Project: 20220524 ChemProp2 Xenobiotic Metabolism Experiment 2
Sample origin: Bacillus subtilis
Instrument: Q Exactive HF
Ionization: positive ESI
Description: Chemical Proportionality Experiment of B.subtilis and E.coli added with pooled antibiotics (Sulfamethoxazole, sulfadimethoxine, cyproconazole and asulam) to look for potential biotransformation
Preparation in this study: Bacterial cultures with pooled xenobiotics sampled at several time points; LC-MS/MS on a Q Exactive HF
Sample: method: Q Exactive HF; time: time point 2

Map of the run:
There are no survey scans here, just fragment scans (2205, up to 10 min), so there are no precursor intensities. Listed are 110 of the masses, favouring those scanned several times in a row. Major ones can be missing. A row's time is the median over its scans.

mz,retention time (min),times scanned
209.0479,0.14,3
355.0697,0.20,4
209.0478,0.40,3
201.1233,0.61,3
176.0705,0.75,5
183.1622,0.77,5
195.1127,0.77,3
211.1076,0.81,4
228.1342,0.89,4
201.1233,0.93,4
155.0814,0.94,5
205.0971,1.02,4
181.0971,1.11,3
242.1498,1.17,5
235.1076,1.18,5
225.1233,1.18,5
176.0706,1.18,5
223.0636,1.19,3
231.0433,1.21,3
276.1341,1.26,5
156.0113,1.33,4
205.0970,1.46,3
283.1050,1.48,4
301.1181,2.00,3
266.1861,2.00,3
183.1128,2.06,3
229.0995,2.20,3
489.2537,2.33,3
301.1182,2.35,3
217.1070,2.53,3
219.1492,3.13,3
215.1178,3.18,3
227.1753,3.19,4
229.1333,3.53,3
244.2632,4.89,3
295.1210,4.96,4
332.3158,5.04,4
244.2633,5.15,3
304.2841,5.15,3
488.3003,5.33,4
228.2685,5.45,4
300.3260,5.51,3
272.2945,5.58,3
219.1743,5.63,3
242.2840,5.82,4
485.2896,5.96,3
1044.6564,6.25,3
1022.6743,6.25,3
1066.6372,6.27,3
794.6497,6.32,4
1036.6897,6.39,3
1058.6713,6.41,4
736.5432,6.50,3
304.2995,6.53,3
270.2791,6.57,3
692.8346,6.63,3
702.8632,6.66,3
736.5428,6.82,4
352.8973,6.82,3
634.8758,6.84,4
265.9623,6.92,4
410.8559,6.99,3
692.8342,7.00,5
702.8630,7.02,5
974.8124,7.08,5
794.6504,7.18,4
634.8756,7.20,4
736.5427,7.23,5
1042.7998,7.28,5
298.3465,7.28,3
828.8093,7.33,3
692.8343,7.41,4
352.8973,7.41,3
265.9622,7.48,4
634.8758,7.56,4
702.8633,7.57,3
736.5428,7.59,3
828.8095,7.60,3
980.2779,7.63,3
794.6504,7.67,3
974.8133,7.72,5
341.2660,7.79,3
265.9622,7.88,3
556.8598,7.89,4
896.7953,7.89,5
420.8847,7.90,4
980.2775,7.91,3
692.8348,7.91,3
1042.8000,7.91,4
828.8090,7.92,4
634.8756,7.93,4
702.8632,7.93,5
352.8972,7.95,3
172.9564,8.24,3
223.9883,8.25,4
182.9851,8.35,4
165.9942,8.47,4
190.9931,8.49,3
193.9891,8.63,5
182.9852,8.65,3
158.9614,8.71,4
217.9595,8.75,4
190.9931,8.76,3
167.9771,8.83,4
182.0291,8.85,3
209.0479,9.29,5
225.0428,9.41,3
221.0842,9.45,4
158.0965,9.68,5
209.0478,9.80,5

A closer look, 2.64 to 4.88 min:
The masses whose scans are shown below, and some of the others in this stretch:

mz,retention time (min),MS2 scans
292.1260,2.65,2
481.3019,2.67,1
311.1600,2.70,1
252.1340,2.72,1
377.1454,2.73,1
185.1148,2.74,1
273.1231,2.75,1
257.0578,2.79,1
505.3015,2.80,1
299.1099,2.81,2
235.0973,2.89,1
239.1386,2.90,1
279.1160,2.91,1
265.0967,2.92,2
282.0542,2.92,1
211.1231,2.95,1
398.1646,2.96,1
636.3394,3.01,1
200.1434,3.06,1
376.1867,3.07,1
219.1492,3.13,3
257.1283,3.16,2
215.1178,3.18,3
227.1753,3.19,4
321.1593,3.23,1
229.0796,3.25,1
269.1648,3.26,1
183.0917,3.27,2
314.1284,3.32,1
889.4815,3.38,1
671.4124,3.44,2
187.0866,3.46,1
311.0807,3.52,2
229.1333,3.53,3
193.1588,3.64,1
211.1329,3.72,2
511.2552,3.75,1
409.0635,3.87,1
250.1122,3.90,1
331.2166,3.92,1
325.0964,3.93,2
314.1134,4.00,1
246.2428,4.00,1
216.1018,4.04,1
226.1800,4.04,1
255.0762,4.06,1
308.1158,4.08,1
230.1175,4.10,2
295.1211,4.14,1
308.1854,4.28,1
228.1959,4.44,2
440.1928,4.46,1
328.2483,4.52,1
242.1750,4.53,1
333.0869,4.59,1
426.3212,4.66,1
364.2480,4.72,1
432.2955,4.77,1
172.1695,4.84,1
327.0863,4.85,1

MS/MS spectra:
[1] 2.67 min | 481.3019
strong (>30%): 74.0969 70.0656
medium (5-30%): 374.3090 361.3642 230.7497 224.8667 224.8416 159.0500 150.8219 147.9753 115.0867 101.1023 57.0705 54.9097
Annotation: Small ions: 115.0867 C5H11N2O+, 74.0969 C4H12N+, 70.0656 C4H8N+. Commonly read as 70.0656 (proline immonium), though other structures fit. Formula: undetermined. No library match.

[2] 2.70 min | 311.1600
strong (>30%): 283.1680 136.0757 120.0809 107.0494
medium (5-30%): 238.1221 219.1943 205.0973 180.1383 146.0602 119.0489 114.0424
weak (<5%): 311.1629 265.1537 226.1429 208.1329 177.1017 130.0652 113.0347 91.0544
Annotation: Tentative composition C15H23N2O5+.
Assigned peaks: 311.1629 C15H23N2O5+ (precursor); 208.1329 C12H18NO2+; 205.0973 C11H13N2O2+; 180.1383 C11H18NO+; 177.1017 C10H13N2O+; 146.0602 C9H8NO+; 136.0757 C8H10NO+; 120.0809 C8H10N+; 119.0489 C8H7O+; 113.0347 C4H5N2O2+; 107.0494 C7H7O+; 91.0544 C7H7+

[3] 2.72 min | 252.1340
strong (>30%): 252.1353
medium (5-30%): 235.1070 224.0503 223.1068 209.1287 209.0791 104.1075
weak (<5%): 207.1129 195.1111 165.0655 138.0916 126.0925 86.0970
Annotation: C12H18N3O3+; most likely C12H17N3O3 as [M+H]+. No structure assigned.
Assigned peaks: 252.1353 C12H18N3O3+ (precursor); 235.1070 C12H15N2O3+ loss of NH3; 209.1287 C11H17N2O2+ loss of HNCO; 209.0791 C9H11N3O3+•; 207.1129 C11H15N2O2+ loss of CH3NO; 165.0655 C8H9N2O2+ loss of C4H9NO; 138.0916 C8H12NO+; 104.1075 C5H14NO+; 86.0970 C5H12N+

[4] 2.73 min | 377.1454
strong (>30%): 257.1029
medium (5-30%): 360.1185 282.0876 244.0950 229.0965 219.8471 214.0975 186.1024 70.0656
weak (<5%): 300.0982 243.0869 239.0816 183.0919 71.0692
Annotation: [M+H]+ of C17H20N4O6, probably Riboflavin, Cc1cc2nc3c(=O)[nH]c(=O)nc-3n(CC(O)C(O)C(O)CO)c2cc1C. Likely class: Pteridines and derivatives.
Assigned peaks: 360.1185 C17H18N3O6+ loss of NH3; 282.0876 C15H12N3O3+; 239.0816 C14H11N2O2+; 229.0965 C13H13N2O2+; 214.0975 C12H12N3O+; 186.1024 C11H12N3+; 70.0656 C4H8N+
Possible structures for C17H20N4O6 [M+H]+ (probability): Riboflavin, Cc1cc2nc3c(=O)[nH]c(=O)nc-3n(CC(O)C(O)C(O)CO)c2cc1C (0.81); other (0.19)

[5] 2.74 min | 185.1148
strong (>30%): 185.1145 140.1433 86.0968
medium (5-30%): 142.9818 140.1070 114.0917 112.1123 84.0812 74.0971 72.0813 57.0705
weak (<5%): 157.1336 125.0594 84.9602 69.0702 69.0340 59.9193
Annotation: Small ions: 140.1070 C8H14NO+, 114.0917 C6H12NO+, 112.1123 C7H14N+. Formula: undetermined. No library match.

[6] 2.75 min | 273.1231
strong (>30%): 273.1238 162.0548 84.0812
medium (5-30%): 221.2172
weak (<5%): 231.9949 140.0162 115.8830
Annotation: C15H17N2O3+; most likely C15H16N2O3 as [M+H]+. No structure assigned. A better scan would help confirm this.
Assigned peaks: 273.1238 C15H17N2O3+ (precursor); 162.0548 C9H8NO2+; 84.0812 C5H10N+
Possible structures for C15H16N2O3 [M+H]+ (probability): N-(2-oxochromen-6-yl)piperidine-2-carboxamide, O=C(Nc1ccc2oc(=O)ccc2c1)C1CCCCN1 (0.12); 1-amino-N-(2-oxochromen-6-yl)cyclopentane-1-carboxamide, NC1(C(=O)Nc2ccc3oc(=O)ccc3c2)CCCC1 (0.03); other (0.85)

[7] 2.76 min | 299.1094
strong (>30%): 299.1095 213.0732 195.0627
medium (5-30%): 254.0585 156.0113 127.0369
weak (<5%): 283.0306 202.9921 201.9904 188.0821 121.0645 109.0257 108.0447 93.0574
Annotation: [M+Na]+ of C12H20O7; best candidate, uncertain: 3R-[3R-(3R-Hydroxybutyryloxy)-butyryloxy)buteric acid, CC(O)CC(=O)OC(C)CC(=O)OC(C)CC(=O)O.
Assigned peaks: 299.1095 C12H20NaO7+ (precursor); 213.0732 C8H14NaO5+ loss of C4H6O2; 195.0627 C8H12NaO4+; 127.0369 C4H8NaO3+; 121.0645 C8H9O+
Possible structures for C12H20O7 [M+Na]+ (probability): 3R-[3R-(3R-Hydroxybutyryloxy)-butyryloxy)buteric acid, CC(O)CC(=O)OC(C)CC(=O)OC(C)CC(=O)O (0.69); other (0.31)

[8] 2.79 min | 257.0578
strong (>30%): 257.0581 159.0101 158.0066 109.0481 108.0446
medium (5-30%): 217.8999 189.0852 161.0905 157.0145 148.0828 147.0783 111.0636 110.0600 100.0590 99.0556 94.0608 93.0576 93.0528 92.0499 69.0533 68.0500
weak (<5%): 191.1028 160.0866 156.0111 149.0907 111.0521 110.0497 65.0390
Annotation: Small ions: 110.0600 C6H8NO+, 108.0446 C6H6NO+, 99.0556 C4H7N2O+, 92.0499 C6H6N+. Formula: undetermined. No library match.

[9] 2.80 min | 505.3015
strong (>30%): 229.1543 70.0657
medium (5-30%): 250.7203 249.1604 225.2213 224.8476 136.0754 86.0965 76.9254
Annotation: [M+H]+ of C26H40N4O6; a weak lead is CCC(C)C(NC(=O)C1CCCN1C(=O)C(NC(=O)C(N)Cc1ccc(O)cc1)C(C)CC)C(=O)O or something close to it.
Assigned peaks: 249.1604 C14H21N2O2+; 229.1543 C11H21N2O3+; 225.2213 C15H29O+; 136.0754 C8H10NO+; 86.0965 C5H12N+; 70.0657 C4H8N+

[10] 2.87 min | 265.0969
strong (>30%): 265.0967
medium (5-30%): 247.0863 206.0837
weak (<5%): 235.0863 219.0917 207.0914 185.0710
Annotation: [M+H]+ of C16H12N2O2, probably Perlolyrine, OCc1ccc(-c2nccc3c2[nH]c2ccccc23)o1.
Assigned peaks: 265.0967 C16H13N2O2+ (precursor); 247.0863 C16H11N2O+ loss of H2O; 235.0863 C15H11N2O+ loss of CH2O; 219.0917 C15H11N2+ loss of CH2O2; 207.0914 C14H11N2+ loss of C2H2O2; 206.0837 C14H10N2+•; 185.0710 C11H9N2O+ loss of C5H4O
Possible structures for C16H12N2O2 [M+H]+ (probability): Perlolyrine, OCc1ccc(-c2nccc3c2[nH]c2ccccc23)o1 (0.73); other (0.27)

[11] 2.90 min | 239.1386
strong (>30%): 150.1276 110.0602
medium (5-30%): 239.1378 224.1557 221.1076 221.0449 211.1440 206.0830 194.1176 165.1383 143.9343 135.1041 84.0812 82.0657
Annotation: Tentative composition C12H19N2O3+.
Assigned peaks: 239.1378 C12H19N2O3+ (precursor); 211.1440 C11H19N2O2+ loss of CO; 194.1176 C11H16NO2+ loss of CH3NO; 165.1383 C10H17N2+ loss of C2H2O3; 150.1276 C10H16N+ loss of C2H3NO3; 110.0602 C6H8NO+; 84.0812 C5H10N+; 82.0657 C5H8N+

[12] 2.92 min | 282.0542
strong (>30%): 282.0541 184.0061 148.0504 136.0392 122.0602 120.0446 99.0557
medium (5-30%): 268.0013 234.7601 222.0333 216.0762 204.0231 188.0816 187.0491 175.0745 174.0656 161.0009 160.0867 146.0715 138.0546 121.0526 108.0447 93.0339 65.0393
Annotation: [M+H]+ of C11H11N3O4S, probably N-[4-[(5-methyl-1,2-oxazol-3-yl)sulfamoyl]phenyl]formamide, Cc1cc(NS(=O)(=O)c2ccc(NC=O)cc2)no1. Likely class: Benzene and substituted derivatives.
Assigned peaks: 282.0541 C11H12N3O4S+ (precursor); 222.0333 C9H8N3O2S+ loss of C2H4O2; 216.0762 C11H10N3O2+ loss of H2O2S; 204.0231 C9H6N3OS+ loss of C2H6O3; 188.0816 C10H10N3O+ loss of CH2O3S; 184.0061 C7H6NO3S+ (*S(=O)(=O)c1ccc(NC=O)cc1); 175.0745 C9H9N3O+•; 174.0656 C9H8N3O+; 161.0009 C4H5N2O3S+ (*S(=O)(=O)Nc1cc(C)on1); 160.0867 C9H10N3+; 148.0504 C7H6N3O+; 146.0715 C8H8N3+; 138.0546 C7H8NO2+; 136.0392 C7H6NO2+; 122.0602 C7H8NO+ (*c1ccc(NC=O)cc1); 121.0526 C7H7NO+•; 120.0446 C7H6NO+ (*c1ccc(NC=O)cc1); 108.0447 C6H6NO+; 99.0557 C4H7N2O+ (*Nc1cc(C)on1); 93.0339 C6H5O+; 65.0393 C5H5+
Possible structures for C11H11N3O4S [M+H]+ (probability): N-[4-[(5-methyl-1,2-oxazol-3-yl)sulfamoyl]phenyl]formamide, Cc1cc(NS(=O)(=O)c2ccc(NC=O)cc2)no1 (0.75); other (0.25)

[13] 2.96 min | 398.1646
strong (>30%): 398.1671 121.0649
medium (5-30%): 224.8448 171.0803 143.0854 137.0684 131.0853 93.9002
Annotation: Small ions: 143.0854 C11H11+, 131.0853 C10H11+, 121.0649 C8H9O+. Candidate ion formulas, none certain: C15H28NO11+ 0.19. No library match.

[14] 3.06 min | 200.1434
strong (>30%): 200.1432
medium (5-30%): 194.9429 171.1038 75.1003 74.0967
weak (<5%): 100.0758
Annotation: Tentative composition C14H18N+. Possibly formed in the source.

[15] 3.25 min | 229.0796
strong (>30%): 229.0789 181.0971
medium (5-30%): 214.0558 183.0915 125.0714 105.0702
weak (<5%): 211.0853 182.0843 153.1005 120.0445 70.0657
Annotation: Tentative composition C13H13N2S+. The call may need more than this one scan.

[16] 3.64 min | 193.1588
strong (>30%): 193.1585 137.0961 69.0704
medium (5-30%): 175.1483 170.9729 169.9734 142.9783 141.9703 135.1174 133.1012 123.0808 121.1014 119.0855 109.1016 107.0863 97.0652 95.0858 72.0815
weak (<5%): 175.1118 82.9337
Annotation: [M+H]+ of C13H20O; best candidate, uncertain: Ionone, CC(=O)C=CC1C(C)=CCCC1(C)C.
Assigned peaks: 193.1585 C13H21O+ (precursor); 175.1483 C13H19+ loss of H2O; 137.0961 C9H13O+ loss of C4H8; 135.1174 C10H15+ loss of C3H6O; 133.1012 C10H13+ loss of C3H8O; 123.0808 C8H11O+ loss of C5H10; 121.1014 C9H13+ loss of C4H8O; 119.0855 C9H11+ loss of C4H10O; 109.1016 C8H13+ loss of C5H8O; 107.0863 C8H11+ loss of C5H10O; 97.0652 C6H9O+ loss of C7H12; 95.0858 C7H11+ loss of C6H10O; 69.0704 C5H9+
Possible structures for C13H20O [M+H]+ (probability): Ionone, CC(=O)C=CC1C(C)=CCCC1(C)C (0.54); Cycloionone, CC1=CC=C2C(C)(C)CCCC2(C)O1 (0.06); other (0.40)

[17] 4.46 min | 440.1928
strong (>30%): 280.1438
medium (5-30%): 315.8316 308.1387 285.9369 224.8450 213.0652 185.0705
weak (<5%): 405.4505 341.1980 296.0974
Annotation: Tentative composition C22H26N5O5+. Likely class: Carboxylic acids and derivatives.
Assigned peaks: 341.1980 C19H25N4O2+ loss of C3HNO3; 308.1387 C18H18N3O2+; 280.1438 C17H18N3O+; 213.0652 C12H9N2O2+; 185.0705 C11H9N2O+

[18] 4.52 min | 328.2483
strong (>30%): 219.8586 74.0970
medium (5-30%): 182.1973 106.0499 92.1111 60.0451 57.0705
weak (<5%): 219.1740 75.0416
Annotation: Tentatively the lipid FA 15:1 amide of serine (C18H33NO4, [M+H]+).
Assigned peaks: 219.1740 C15H23O+; 106.0499 C3H8NO3+; 74.0970 C4H12N+; 60.0451 C2H6NO+; 57.0705 C4H9+

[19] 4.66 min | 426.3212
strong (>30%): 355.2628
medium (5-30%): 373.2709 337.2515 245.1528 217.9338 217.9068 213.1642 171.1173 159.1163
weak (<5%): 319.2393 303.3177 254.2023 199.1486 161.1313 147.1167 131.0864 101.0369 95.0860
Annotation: [M+NH4]+ of C24H40O5; best candidate, uncertain: cholic acid, CC(CCC(=O)O)C1CCC2C3C(O)CC4CC(O)CCC4(C)C3CC(O)C12C. Likely class: Steroids and steroid derivatives.
Assigned peaks: 355.2628 C24H35O2+; 213.1642 C16H21+; 199.1486 C15H19+; 171.1173 C13H15+; 159.1163 C12H15+; 95.0860 C7H11+
Possible structures for C24H40O5 [M+NH4]+ (probability): cholic acid, CC(CCC(=O)O)C1CCC2C3C(O)CC4CC(O)CCC4(C)C3CC(O)C12C (0.61); avicholic acid, CC(CCC(=O)O)C1C(O)CC2C3C(O)CC4CC(O)CCC4(C)C3CCC21C (0.04); other (0.35)

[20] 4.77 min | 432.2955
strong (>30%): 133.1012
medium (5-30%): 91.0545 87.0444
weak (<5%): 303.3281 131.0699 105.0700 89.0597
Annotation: C22H42NO7+; most likely C22H38O7 as [M+NH4]+. No structure assigned.
Assigned peaks: 133.1012 C10H13+; 91.0545 C7H7+; 87.0444 C4H7O2+

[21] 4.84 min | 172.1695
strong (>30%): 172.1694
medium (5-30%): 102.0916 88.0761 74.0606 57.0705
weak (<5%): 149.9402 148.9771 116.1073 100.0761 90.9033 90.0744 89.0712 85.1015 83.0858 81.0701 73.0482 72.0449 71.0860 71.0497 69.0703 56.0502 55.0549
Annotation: [M+H]+ of C10H21NO, probably Decanamide, CCCCCCCCCC(N)=O. Likely class: Fatty Acyls.
Assigned peaks: 172.1694 C10H22NO+ (precursor); 116.1073 C6H14NO+ (*CCCCCC(N)=O); 102.0916 C5H12NO+ (*CCCCC(N)=O); 88.0761 C4H10NO+ (*CCCC(N)=O); 85.1015 C6H13+ (*CCCCCC); 74.0606 C3H8NO+ loss of C7H14; 72.0449 C3H6NO+; 71.0860 C5H11+ (*CCCCC); 71.0497 C4H7O+; 69.0703 C5H9+; 57.0705 C4H9+ (*CCCC); 55.0549 C4H7+
Possible structures for C10H21NO [M+H]+ (probability): Decanamide, CCCCCCCCCC(N)=O (0.72); other (0.28)

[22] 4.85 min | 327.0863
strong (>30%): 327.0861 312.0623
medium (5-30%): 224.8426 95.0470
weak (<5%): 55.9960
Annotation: C18H15O6+; most likely C18H14O6 as [M+H]+. No structure assigned.
Assigned peaks: 327.0861 C18H15O6+ (precursor); 312.0623 C17H12O6+•

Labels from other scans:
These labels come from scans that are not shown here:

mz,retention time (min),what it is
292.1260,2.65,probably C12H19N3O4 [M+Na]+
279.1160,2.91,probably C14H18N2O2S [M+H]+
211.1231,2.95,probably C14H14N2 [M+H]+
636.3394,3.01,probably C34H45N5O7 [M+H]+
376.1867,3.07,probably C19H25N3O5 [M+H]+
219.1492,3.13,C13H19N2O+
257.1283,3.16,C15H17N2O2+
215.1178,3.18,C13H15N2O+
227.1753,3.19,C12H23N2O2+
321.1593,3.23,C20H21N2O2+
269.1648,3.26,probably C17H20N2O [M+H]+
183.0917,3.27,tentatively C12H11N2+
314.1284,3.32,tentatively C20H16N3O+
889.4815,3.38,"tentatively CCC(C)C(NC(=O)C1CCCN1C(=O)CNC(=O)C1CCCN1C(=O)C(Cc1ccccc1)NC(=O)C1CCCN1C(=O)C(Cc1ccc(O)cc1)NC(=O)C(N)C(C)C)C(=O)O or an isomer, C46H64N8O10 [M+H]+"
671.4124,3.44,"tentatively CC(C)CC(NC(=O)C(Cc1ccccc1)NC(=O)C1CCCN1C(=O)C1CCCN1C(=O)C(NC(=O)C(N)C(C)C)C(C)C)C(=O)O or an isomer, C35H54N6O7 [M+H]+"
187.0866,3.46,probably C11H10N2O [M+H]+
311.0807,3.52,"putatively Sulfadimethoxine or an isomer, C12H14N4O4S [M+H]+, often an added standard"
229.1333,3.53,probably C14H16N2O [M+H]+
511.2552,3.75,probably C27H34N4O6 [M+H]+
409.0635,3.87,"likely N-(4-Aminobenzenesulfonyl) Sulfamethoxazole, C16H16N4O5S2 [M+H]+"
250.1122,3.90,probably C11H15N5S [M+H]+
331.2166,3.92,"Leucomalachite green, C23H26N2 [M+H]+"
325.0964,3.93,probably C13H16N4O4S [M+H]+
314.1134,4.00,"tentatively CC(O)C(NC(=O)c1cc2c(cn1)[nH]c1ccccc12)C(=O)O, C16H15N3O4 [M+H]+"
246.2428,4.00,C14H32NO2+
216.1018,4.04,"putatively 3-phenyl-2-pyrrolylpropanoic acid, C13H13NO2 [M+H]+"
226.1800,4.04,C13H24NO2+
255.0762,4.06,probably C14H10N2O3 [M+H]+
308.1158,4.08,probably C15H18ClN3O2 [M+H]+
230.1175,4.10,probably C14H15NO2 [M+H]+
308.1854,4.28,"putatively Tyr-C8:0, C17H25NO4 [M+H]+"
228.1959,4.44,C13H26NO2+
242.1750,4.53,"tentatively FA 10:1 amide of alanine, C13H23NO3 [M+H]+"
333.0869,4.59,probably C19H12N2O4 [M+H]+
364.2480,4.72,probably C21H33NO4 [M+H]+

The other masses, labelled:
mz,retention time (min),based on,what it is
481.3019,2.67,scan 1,unlabelled
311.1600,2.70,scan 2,tentatively C15H23N2O5+
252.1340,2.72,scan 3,probably C12H17N3O3 [M+H]+
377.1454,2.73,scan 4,"likely Riboflavin, C17H20N4O6 [M+H]+"
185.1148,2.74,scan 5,unlabelled
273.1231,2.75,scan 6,probably C15H16N2O3 [M+H]+
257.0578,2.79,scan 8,unlabelled
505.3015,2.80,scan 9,"tentatively CCC(C)C(NC(=O)C1CCCN1C(=O)C(NC(=O)C(N)Cc1ccc(O)cc1)C(C)CC)C(=O)O or an isomer, C26H40N4O6 [M+H]+"
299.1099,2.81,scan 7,"tentatively 3R-[3R-(3R-Hydroxybutyryloxy)-butyryloxy)buteric acid, C12H20O7 [M+Na]+"
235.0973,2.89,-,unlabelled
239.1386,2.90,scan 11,tentatively C12H19N2O3+
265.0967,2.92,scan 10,"likely Perlolyrine, C16H12N2O2 [M+H]+"
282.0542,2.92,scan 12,"likely N-[4-[(5-methyl-1,2-oxazol-3-yl)sulfamoyl]phenyl]formamide, C11H11N3O4S [M+H]+"
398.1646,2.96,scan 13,unlabelled
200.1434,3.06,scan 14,tentatively C14H18N+
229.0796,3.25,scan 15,tentatively C13H13N2S+
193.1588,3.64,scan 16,"tentatively Ionone, C13H20O [M+H]+"
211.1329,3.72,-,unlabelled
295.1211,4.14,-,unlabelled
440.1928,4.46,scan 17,tentatively C22H26N5O5+
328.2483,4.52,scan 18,"tentatively FA 15:1 amide of serine, C18H33NO4 [M+H]+"
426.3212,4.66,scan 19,"tentatively cholic acid, C24H40O5 [M+NH4]+"
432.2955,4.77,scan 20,probably C22H38O7 [M+NH4]+
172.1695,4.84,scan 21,"likely Decanamide, C10H21NO [M+H]+"
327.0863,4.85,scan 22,probably C18H14O6 [M+H]+